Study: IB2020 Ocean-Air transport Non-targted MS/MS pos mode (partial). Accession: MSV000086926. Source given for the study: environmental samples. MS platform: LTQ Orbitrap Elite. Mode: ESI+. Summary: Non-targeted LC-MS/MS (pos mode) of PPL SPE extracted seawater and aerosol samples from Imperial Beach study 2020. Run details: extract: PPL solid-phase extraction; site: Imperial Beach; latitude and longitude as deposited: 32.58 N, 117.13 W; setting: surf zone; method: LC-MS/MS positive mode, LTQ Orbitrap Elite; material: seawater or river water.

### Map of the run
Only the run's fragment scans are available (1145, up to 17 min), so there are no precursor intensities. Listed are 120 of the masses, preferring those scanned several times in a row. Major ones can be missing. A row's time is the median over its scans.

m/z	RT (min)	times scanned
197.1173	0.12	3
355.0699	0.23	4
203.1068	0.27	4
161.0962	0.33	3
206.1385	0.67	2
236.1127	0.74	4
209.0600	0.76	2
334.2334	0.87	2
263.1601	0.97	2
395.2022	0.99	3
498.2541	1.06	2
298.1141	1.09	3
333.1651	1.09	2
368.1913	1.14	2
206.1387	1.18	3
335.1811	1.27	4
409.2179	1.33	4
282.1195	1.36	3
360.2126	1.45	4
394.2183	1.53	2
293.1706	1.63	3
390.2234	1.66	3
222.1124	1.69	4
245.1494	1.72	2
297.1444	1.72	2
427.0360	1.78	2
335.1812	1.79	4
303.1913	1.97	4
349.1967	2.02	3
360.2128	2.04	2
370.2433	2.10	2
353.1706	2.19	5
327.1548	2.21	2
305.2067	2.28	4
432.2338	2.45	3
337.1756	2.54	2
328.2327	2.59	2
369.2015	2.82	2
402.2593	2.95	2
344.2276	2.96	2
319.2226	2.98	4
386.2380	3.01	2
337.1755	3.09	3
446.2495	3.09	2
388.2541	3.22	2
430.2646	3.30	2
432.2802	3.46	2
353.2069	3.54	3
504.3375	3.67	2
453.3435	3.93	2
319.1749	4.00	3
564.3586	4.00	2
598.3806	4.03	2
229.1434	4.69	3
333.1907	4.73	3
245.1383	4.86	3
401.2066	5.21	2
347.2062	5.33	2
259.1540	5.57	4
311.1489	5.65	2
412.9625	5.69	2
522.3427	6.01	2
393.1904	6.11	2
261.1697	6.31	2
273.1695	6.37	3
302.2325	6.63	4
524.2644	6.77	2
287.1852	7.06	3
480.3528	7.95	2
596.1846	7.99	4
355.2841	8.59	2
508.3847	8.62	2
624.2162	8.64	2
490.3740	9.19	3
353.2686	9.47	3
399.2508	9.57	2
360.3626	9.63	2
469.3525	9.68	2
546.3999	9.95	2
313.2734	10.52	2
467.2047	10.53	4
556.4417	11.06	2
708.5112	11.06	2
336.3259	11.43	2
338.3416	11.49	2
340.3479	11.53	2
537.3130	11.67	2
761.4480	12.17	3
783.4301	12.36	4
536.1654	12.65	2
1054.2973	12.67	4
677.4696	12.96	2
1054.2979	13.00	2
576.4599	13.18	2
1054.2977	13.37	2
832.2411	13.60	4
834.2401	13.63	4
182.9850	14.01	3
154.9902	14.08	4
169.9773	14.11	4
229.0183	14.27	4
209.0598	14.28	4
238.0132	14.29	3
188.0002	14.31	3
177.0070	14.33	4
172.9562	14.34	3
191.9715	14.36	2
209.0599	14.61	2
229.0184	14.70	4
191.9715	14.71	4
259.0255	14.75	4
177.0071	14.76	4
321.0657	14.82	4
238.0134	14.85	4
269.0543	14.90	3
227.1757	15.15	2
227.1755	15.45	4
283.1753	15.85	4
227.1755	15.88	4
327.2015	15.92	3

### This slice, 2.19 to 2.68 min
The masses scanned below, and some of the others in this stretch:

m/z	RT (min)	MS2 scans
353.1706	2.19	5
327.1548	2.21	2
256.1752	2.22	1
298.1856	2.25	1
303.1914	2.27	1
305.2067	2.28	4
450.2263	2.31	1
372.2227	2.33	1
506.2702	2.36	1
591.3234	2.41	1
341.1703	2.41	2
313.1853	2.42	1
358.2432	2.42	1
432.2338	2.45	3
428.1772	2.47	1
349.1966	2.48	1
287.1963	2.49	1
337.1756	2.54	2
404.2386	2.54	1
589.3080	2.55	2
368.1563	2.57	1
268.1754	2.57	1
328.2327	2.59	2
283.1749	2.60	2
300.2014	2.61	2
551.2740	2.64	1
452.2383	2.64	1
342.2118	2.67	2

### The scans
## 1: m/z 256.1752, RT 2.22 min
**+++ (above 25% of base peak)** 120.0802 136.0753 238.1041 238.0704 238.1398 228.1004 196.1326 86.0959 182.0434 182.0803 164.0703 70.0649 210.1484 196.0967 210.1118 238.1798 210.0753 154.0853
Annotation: Ion formula probably C10H26NO6+. Another ion of the same compound would help confirm this.

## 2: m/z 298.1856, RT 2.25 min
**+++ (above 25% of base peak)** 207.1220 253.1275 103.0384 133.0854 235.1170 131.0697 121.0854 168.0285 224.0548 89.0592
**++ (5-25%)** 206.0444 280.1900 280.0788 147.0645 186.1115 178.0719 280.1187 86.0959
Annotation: Likely formula C12H24O7 ([M+NH4]+, ion C12H28NO7+). Estimated probability 0.78.
Annotated peaks:
- 89.0592 C4H9O2+
- 103.0384 C4H7O3+
- 121.0854 C5H13O3+
- 131.0697 C6H11O3+
- 133.0854 C6H13O3+
- 147.0645 C6H11O4+
- 186.1115 C9H16NO3+
- 207.1220 C9H19O5+ (C3H9NO2 lost)
- 235.1170 C10H19O6+
- 253.1275 C10H21O7+ (C2H7N lost)
Candidates for C12H24O7 [M+NH4]+, with the chance of each:
- 0.26 CCOC(=O)COCCOCCOCCOCCO
- 0.74 something else

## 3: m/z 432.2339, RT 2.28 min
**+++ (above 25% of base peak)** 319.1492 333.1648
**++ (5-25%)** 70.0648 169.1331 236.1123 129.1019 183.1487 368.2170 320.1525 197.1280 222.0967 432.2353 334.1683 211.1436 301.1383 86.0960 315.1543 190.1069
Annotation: Likely formula C19H33N3O8 ([M+H]+, ion C19H34N3O8+). Estimated probability 0.77.
Annotated peaks:
- 70.0648 C4H8N+
- 86.0960 C5H12N+
- 129.1019 C6H13N2O+
- 169.1331 C9H17N2O+
- 183.1487 C10H19N2O+
- 190.1069 C8H16NO4+
- 197.1280 C10H17N2O2+
- 211.1436 C11H19N2O2+
- 222.0967 C8H16NO6+
- 236.1123 C9H18NO6+
- 301.1383 C13H21N2O6+
- 315.1543 C14H23N2O6+
- 319.1492 C13H23N2O7+
- 333.1648 C14H25N2O7+ (C5H9NO lost)
- 368.2170 C18H30N3O5+ (CH2O2 + H2O lost)
- 432.2353 C19H34N3O8+ precursor

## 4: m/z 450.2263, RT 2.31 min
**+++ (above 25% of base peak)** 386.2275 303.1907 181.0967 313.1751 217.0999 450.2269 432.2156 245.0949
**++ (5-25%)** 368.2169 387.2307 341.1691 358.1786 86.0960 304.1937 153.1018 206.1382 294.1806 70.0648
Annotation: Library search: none. Candidate ion formulas, none certain: C19H36N3O7S+ 0.16. Fragments with one fitting formula: 153.1018 C8H13N2O+, 86.0960 C5H12N+, 70.0648 C4H8N+. Often a marker: 86.0960 (leucine or isoleucine immonium); isomers are possible.

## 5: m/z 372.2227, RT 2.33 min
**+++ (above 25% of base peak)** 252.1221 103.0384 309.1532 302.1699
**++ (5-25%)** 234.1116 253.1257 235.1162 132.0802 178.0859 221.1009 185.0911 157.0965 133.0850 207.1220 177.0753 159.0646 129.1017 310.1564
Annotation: Ion formula probably C15H34NO9+. A better scan would help confirm this.

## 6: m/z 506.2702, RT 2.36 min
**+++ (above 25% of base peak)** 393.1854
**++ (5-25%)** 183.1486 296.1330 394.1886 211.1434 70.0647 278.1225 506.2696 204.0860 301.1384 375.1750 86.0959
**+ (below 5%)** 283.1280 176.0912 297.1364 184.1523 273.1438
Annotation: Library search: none. Candidate ion formulas, none certain: C22H40N3O10+ 0.81. If right, neutral C22H39N3O10, [M+H]+. If C22H40N3O10+: assigned product ions: 393.1854 C16H29N2O9+, 375.1750 C16H27N2O8+, 301.1384 C13H21N2O6+, 296.1330 C11H22NO8+, 278.1225 C11H20NO7+, 211.1434 C11H19N2O2+, 204.0860 C8H14NO5+, 183.1486 C10H19N2O+, 86.0959 C5H12N+, 70.0647 C4H8N+.

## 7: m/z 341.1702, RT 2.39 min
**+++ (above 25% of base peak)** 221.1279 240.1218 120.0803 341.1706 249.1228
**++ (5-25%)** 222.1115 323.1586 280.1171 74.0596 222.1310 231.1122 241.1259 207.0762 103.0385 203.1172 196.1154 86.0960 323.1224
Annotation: Likely formula C16H24N2O6 ([M+H]+, ion C16H25N2O6+). Estimated probability 0.99. Class: Carboxylic acids and derivatives.
Annotated peaks:
- 74.0596 C3H8NO+
- 86.0960 C5H12N+
- 103.0385 C4H7O3+
- 120.0803 C8H10N+
- 203.1172 C12H15N2O+
- 207.0762 C10H11N2O3+
- 221.1279 C12H17N2O2+
- 222.1115 C12H16NO3+
- 231.1122 C13H15N2O2+
- 240.1218 C12H18NO4+
- 249.1228 C13H17N2O3+ (C3H8O3 lost)
- 280.1171 C14H18NO5+ (C2H7NO lost)
- 323.1586 C16H23N2O5+ (H2O lost)
- 341.1706 C16H25N2O6+ precursor
Candidates for C16H24N2O6 [M+H]+, with the chance of each:
- 0.19 CC(O)C(N)C(=O)NC(Cc1ccccc1)C(=O)OCC(O)CO (in silico)
- 0.81 something else

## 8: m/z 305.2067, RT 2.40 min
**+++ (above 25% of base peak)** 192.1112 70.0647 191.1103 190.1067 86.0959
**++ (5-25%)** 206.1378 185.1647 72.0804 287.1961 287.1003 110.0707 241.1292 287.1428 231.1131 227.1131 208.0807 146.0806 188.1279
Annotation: Likely formula C14H28N2O5 ([M+H]+, ion C14H29N2O5+). Estimated probability 0.87. Class: Carboxylic acids and derivatives.
Annotated peaks:
- 70.0647 C4H8N+
- 72.0804 C4H10N+
- 86.0959 C5H12N+
- 146.0806 C6H12NO3+
- 185.1647 C10H21N2O+
- 188.1279 C9H18NO3+
- 190.1067 C8H16NO4+
- 206.1378 C9H20NO4+ (C5H9NO lost)
- 287.1961 C14H27N2O4+ (H2O lost)

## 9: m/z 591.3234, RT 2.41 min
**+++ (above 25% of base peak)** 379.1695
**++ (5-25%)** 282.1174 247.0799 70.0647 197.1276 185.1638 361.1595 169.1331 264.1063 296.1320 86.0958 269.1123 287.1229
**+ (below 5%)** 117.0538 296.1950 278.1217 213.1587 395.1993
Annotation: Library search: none. Candidate ion formulas, none certain: C26H47N4O11+ 0.58. If right, neutral C26H46N4O11, [M+H]+. If C26H47N4O11+: peaks explained: 379.1695 C15H27N2O9+, 361.1595 C15H25N2O8+, 296.1320 C11H22NO8+, 287.1229 C12H19N2O6+, 282.1174 C10H20NO8+, 269.1123 C12H17N2O5+, 264.1063 C10H18NO7+, 247.0799 C10H15O7+, 197.1276 C10H17N2O2+, 185.1638 C10H21N2O+, 169.1331 C9H17N2O+, 117.0538 C5H9O3+, 86.0958 C5H12N+, 70.0647 C4H8N+.

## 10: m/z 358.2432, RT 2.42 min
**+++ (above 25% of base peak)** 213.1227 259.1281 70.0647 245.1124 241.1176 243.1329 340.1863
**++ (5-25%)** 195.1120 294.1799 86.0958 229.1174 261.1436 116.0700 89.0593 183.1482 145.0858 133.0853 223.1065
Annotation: Ion formula probably C15H36NO8+. A better scan would help confirm this.

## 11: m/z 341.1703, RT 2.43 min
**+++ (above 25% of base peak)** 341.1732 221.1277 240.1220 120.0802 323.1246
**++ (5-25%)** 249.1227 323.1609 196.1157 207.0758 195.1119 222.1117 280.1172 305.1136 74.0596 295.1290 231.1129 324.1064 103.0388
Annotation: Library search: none. Candidate ion formulas, none certain: C16H25N2O6+ 0.82. If right, neutral C16H24N2O6, [M+H]+. If C16H25N2O6+: assigned product ions: 280.1172 C14H18NO5+, 249.1227 C13H17N2O3+, 240.1220 C12H18NO4+, 231.1129 C13H15N2O2+, 222.1117 C12H16NO3+, 221.1277 C12H17N2O2+, 207.0758 C10H11N2O3+, 195.1119 C10H15N2O2+, 120.0802 C8H10N+, 103.0388 C4H7O3+, 74.0596 C3H8NO+. Neutral losses: C6H10O4 to 195.1119.

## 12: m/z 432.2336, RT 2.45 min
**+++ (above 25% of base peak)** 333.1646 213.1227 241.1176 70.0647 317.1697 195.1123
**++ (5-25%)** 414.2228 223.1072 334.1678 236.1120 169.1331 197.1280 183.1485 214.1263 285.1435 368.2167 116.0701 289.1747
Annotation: Ion formula probably C19H34N3O8+. Estimated probability 0.65.
Annotated peaks:
- 70.0647 C4H8N+
- 116.0701 C5H10NO2+
- 169.1331 C9H17N2O+
- 183.1485 C10H19N2O+
- 195.1123 C10H15N2O2+
- 197.1280 C10H17N2O2+
- 213.1227 C10H17N2O3+
- 223.1072 C11H15N2O3+
- 236.1120 C9H18NO6+
- 241.1176 C11H17N2O4+
- 285.1435 C13H21N2O5+
- 289.1747 C13H25N2O5+
- 317.1697 C14H25N2O6+
- 333.1646 C14H25N2O7+ (C5H9NO lost)
- 368.2167 C18H30N3O5+ (CH2O2 + H2O lost)
- 414.2228 C19H32N3O7+ (H2O lost)

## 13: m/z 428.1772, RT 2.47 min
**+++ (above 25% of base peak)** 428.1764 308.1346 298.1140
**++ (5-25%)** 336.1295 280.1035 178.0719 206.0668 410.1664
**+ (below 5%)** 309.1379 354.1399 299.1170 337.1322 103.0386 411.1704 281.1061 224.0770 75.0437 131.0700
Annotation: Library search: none. Formula: undetermined.

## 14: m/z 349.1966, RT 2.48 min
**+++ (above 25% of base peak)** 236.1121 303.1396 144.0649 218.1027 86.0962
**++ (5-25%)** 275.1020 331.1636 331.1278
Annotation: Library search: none. Formula: undetermined. Fragments with one fitting formula: 144.0649 C6H10NO3+, 86.0962 C5H12N+. Often a marker: 86.0962 (leucine or isoleucine immonium); isomers are possible.

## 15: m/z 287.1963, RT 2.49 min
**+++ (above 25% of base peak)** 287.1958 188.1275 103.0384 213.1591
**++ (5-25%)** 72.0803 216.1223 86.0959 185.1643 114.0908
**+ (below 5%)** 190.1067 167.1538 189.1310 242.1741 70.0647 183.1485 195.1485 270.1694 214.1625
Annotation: Ion formula probably C14H27N2O4+. Estimated probability 0.79. Class: Carboxylic acids and derivatives.
Annotated peaks:
- 70.0647 C4H8N+
- 72.0803 C4H10N+
- 86.0959 C5H12N+
- 103.0384 C4H7O3+
- 114.0908 C6H12NO+
- 167.1538 C10H19N2+
- 183.1485 C10H19N2O+
- 185.1643 C10H21N2O+
- 188.1275 C9H18NO3+ (C5H9NO lost)
- 190.1067 C8H16NO4+ (C6H11N lost)
- 195.1485 C11H19N2O+ (C3H8O3 lost)
- 213.1591 C11H21N2O2+ (C3H6O2 lost)
- 216.1223 C10H18NO4+ (C4H9N lost)
- 242.1741 C13H24NO3+ (CH3NO lost)
- 270.1694 C14H24NO4+ (NH3 lost)
- 287.1958 C14H27N2O4+ precursor

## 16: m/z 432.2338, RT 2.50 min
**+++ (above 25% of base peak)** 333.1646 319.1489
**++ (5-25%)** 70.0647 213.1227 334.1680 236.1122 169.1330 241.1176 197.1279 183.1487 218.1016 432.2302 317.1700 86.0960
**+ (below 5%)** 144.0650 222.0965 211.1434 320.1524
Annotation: Likely formula C19H33N3O8 ([M+H]+, ion C19H34N3O8+). Estimated probability 0.76.
Annotated peaks:
- 70.0647 C4H8N+
- 86.0960 C5H12N+
- 144.0650 C6H10NO3+
- 169.1330 C9H17N2O+
- 183.1487 C10H19N2O+
- 197.1279 C10H17N2O2+
- 213.1227 C10H17N2O3+
- 218.1016 C9H16NO5+
- 222.0965 C8H16NO6+
- 236.1122 C9H18NO6+
- 241.1176 C11H17N2O4+
- 317.1700 C14H25N2O6+
- 319.1489 C13H23N2O7+
- 333.1646 C14H25N2O7+ (C5H9NO lost)
- 432.2302 C19H34N3O8+ precursor

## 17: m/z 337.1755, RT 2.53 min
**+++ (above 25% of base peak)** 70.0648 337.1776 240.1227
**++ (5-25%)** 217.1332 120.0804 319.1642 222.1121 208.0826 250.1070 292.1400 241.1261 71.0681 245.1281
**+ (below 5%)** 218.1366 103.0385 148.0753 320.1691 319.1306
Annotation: Likely formula C17H24N2O5 ([M+H]+, ion C17H25N2O5+). Estimated probability 0.99.
Annotated peaks:
- 70.0648 C4H8N+
- 120.0804 C8H10N+
- 208.0826 C10H12N2O3+•
- 217.1332 C13H17N2O+
- 222.1121 C12H16NO3+
- 240.1227 C12H18NO4+ (C5H7NO lost)
- 245.1281 C14H17N2O2+ (C3H8O3 lost)
- 250.1070 C13H16NO4+ (C4H9NO lost)
- 319.1642 C17H23N2O4+ (H2O lost)
- 337.1776 C17H25N2O5+ precursor
Candidates for C17H24N2O5 [M+H]+, with the chance of each:
- 0.20 O=C(NC(Cc1ccccc1)C(=O)OCC(O)CO)C1CCCN1 (in silico)
- 0.80 something else

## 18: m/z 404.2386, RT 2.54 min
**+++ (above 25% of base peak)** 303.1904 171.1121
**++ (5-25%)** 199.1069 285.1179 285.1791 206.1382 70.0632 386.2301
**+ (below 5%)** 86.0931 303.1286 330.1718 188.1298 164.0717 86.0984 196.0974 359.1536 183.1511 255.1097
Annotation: Likely formula C18H33N3O7 ([M+H]+, ion C18H34N3O7+). Estimated probability 0.94. Class: Polypeptides.
Annotated peaks:
- 171.1121 C8H15N2O2+
- 199.1069 C9H15N2O3+
- 206.1382 C9H20NO4+
- 285.1791 C14H25N2O4+
- 303.1904 C14H27N2O5+

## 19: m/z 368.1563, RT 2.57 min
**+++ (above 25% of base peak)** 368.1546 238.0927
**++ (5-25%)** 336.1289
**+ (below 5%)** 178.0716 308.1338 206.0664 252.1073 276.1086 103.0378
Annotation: Ion formula probably C15H22N5O6+. Estimated probability 0.61.
Annotated peaks:
- 178.0716 C7H8N5O+
- 206.0664 C8H8N5O2+
- 238.0927 C9H12N5O3+
- 252.1073 C10H14N5O3+
- 276.1086 C12H14N5O3+ (C3H8O3 lost)
- 308.1338 C13H18N5O4+ (C2H4O2 lost)
- 336.1289 C14H18N5O5+ (CH4O lost)
- 368.1546 C15H22N5O6+ precursor

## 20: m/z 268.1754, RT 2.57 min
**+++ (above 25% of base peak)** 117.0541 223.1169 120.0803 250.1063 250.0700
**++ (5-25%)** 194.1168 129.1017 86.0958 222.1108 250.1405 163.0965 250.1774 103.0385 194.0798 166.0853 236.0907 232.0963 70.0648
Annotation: The ion is C11H26NO6+. Estimated probability 0.94. Class: Carboxylic acids and derivatives. A better scan would help confirm this.
Annotated peaks:
- 103.0385 C4H7O3+
- 117.0541 C5H9O3+
- 163.0965 C7H15O4+
- 166.0853 C9H12NO2+
- 223.1169 C9H19O6+ (C2H7N lost)

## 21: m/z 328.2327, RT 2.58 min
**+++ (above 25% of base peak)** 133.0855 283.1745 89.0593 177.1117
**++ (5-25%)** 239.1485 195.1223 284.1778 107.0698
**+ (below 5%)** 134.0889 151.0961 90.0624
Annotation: Likely formula C14H30O7 ([M+NH4]+, ion C14H34NO7+). Estimated probability 0.90. Class: Organooxygen compounds.
Annotated peaks:
- 89.0593 C4H9O2+
- 107.0698 C4H11O3+
- 133.0855 C6H13O3+
- 151.0961 C6H15O4+
- 177.1117 C8H17O4+
- 195.1223 C8H19O5+
- 239.1485 C10H23O6+ (C4H11NO lost)
- 283.1745 C12H27O7+ (C2H7N lost)
Candidates for C14H30O7 [M+NH4]+, with the chance of each:
- 0.61 CCOCCOCCOCCOCCOCCOCCO
- 0.39 something else

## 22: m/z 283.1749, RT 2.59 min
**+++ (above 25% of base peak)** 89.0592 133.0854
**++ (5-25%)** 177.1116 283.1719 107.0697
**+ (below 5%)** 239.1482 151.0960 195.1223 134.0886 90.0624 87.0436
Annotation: Hexaethylene glycol, C12H26O7, [M+H]+, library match (level 2). SMILES OCCOCCOCCOCCOCCOCCO. Belongs to Organic oxygen compounds / Organooxygen compounds.
Annotated peaks:
- 87.0436 C4H7O2+
- 89.0592 C4H9O2+
- 133.0854 C6H13O3+
- 151.0960 C6H15O4+
- 177.1116 C8H17O4+
- 195.1223 C8H19O5+ (C4H8O2 lost)
- 239.1482 C10H23O6+ (C2H4O lost)
- 283.1719 C12H27O7+ precursor

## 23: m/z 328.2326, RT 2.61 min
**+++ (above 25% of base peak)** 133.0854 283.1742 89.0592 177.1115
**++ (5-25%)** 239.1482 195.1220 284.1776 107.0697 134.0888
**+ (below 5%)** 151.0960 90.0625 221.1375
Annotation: Likely formula C14H30O7 ([M+NH4]+, ion C14H34NO7+). Estimated probability 0.90. Class: Organooxygen compounds.
Annotated peaks:
- 89.0592 C4H9O2+
- 107.0697 C4H11O3+
- 133.0854 C6H13O3+
- 151.0960 C6H15O4+
- 177.1115 C8H17O4+
- 195.1220 C8H19O5+
- 239.1482 C10H23O6+ (C4H11NO lost)
- 283.1742 C12H27O7+ (C2H7N lost)
Candidates for C14H30O7 [M+NH4]+, with the chance of each:
- 0.61 CCOCCOCCOCCOCCOCCOCCO
- 0.39 something else

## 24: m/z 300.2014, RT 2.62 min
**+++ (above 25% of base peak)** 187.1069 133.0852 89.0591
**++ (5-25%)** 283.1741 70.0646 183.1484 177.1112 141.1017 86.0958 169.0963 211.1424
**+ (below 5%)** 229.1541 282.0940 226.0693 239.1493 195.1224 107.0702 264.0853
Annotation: Elutes with scan 22, and together they fit one molecule, C12H26O7, as [M+H]+ there and [M+NH4]+ here. That would make the ion C12H30NO7+.

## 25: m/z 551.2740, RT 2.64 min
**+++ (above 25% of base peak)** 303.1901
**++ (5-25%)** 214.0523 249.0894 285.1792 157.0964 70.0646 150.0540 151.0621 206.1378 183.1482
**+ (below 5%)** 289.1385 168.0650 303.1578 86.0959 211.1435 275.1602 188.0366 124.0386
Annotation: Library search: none. Formula: undetermined. Fragments with one fitting formula: 157.0964 C7H13N2O2+, 150.0540 C8H8NO2+, 70.0646 C4H8N+.

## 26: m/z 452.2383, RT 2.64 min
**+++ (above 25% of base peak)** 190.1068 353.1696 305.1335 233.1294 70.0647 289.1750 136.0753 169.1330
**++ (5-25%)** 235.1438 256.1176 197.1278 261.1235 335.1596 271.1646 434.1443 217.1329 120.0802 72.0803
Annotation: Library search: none. Formula: undetermined. Fragments with one fitting formula: 169.1330 C9H17N2O+, 136.0753 C8H10NO+, 120.0802 C8H10N+, 72.0803 C4H10N+, 70.0647 C4H8N+. Often a marker: 136.0753 (tyrosine immonium), 70.0647 (proline immonium); isomers are possible.

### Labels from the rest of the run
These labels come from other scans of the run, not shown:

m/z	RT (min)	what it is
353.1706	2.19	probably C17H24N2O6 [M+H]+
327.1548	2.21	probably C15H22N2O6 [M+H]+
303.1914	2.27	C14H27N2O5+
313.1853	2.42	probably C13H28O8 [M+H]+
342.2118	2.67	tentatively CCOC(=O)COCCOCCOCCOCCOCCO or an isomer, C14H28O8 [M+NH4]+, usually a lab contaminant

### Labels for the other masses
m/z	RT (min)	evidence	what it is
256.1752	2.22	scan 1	tentatively C10H26NO6+, in a PEG-type series, so probably a contaminant
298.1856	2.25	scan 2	probably C12H24O7 [M+NH4]+, in a PEG-type series, so probably a contaminant
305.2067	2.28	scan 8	probably C14H28N2O5 [M+H]+
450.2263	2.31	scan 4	no label
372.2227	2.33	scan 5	tentatively C15H34NO9+
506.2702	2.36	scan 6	no label
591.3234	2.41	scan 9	no label
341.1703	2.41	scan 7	probably C16H24N2O6 [M+H]+
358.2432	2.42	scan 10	tentatively C15H36NO8+
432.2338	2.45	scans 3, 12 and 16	probably C19H33N3O8 [M+H]+
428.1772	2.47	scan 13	no label
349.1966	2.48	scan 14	no label
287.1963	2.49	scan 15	tentatively C14H27N2O4+
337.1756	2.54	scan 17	probably C17H24N2O5 [M+H]+
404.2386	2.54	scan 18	probably C18H33N3O7 [M+H]+
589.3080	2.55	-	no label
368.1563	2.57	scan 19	tentatively C15H22N5O6+
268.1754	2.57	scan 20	probably C11H26NO6+
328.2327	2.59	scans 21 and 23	probably C14H30O7 [M+NH4]+, in a PEG-type series, so probably a contaminant
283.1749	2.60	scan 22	putatively Hexaethylene glycol, C12H26O7 [M+H]+, usually a lab contaminant
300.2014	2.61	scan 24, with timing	probably [M+NH4]+ of the molecule that gives 283.1749 (putatively Hexaethylene glycol), usually a lab contaminant
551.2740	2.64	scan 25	no label
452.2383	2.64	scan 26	no label

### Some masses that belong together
- At 2.60 min, 2 masses probably come from one molecule, putatively Hexaethylene glycol (C12H26O7), usually a lab contaminant: 283.1749 [M+H]+ and 300.2014 [M+NH4]+.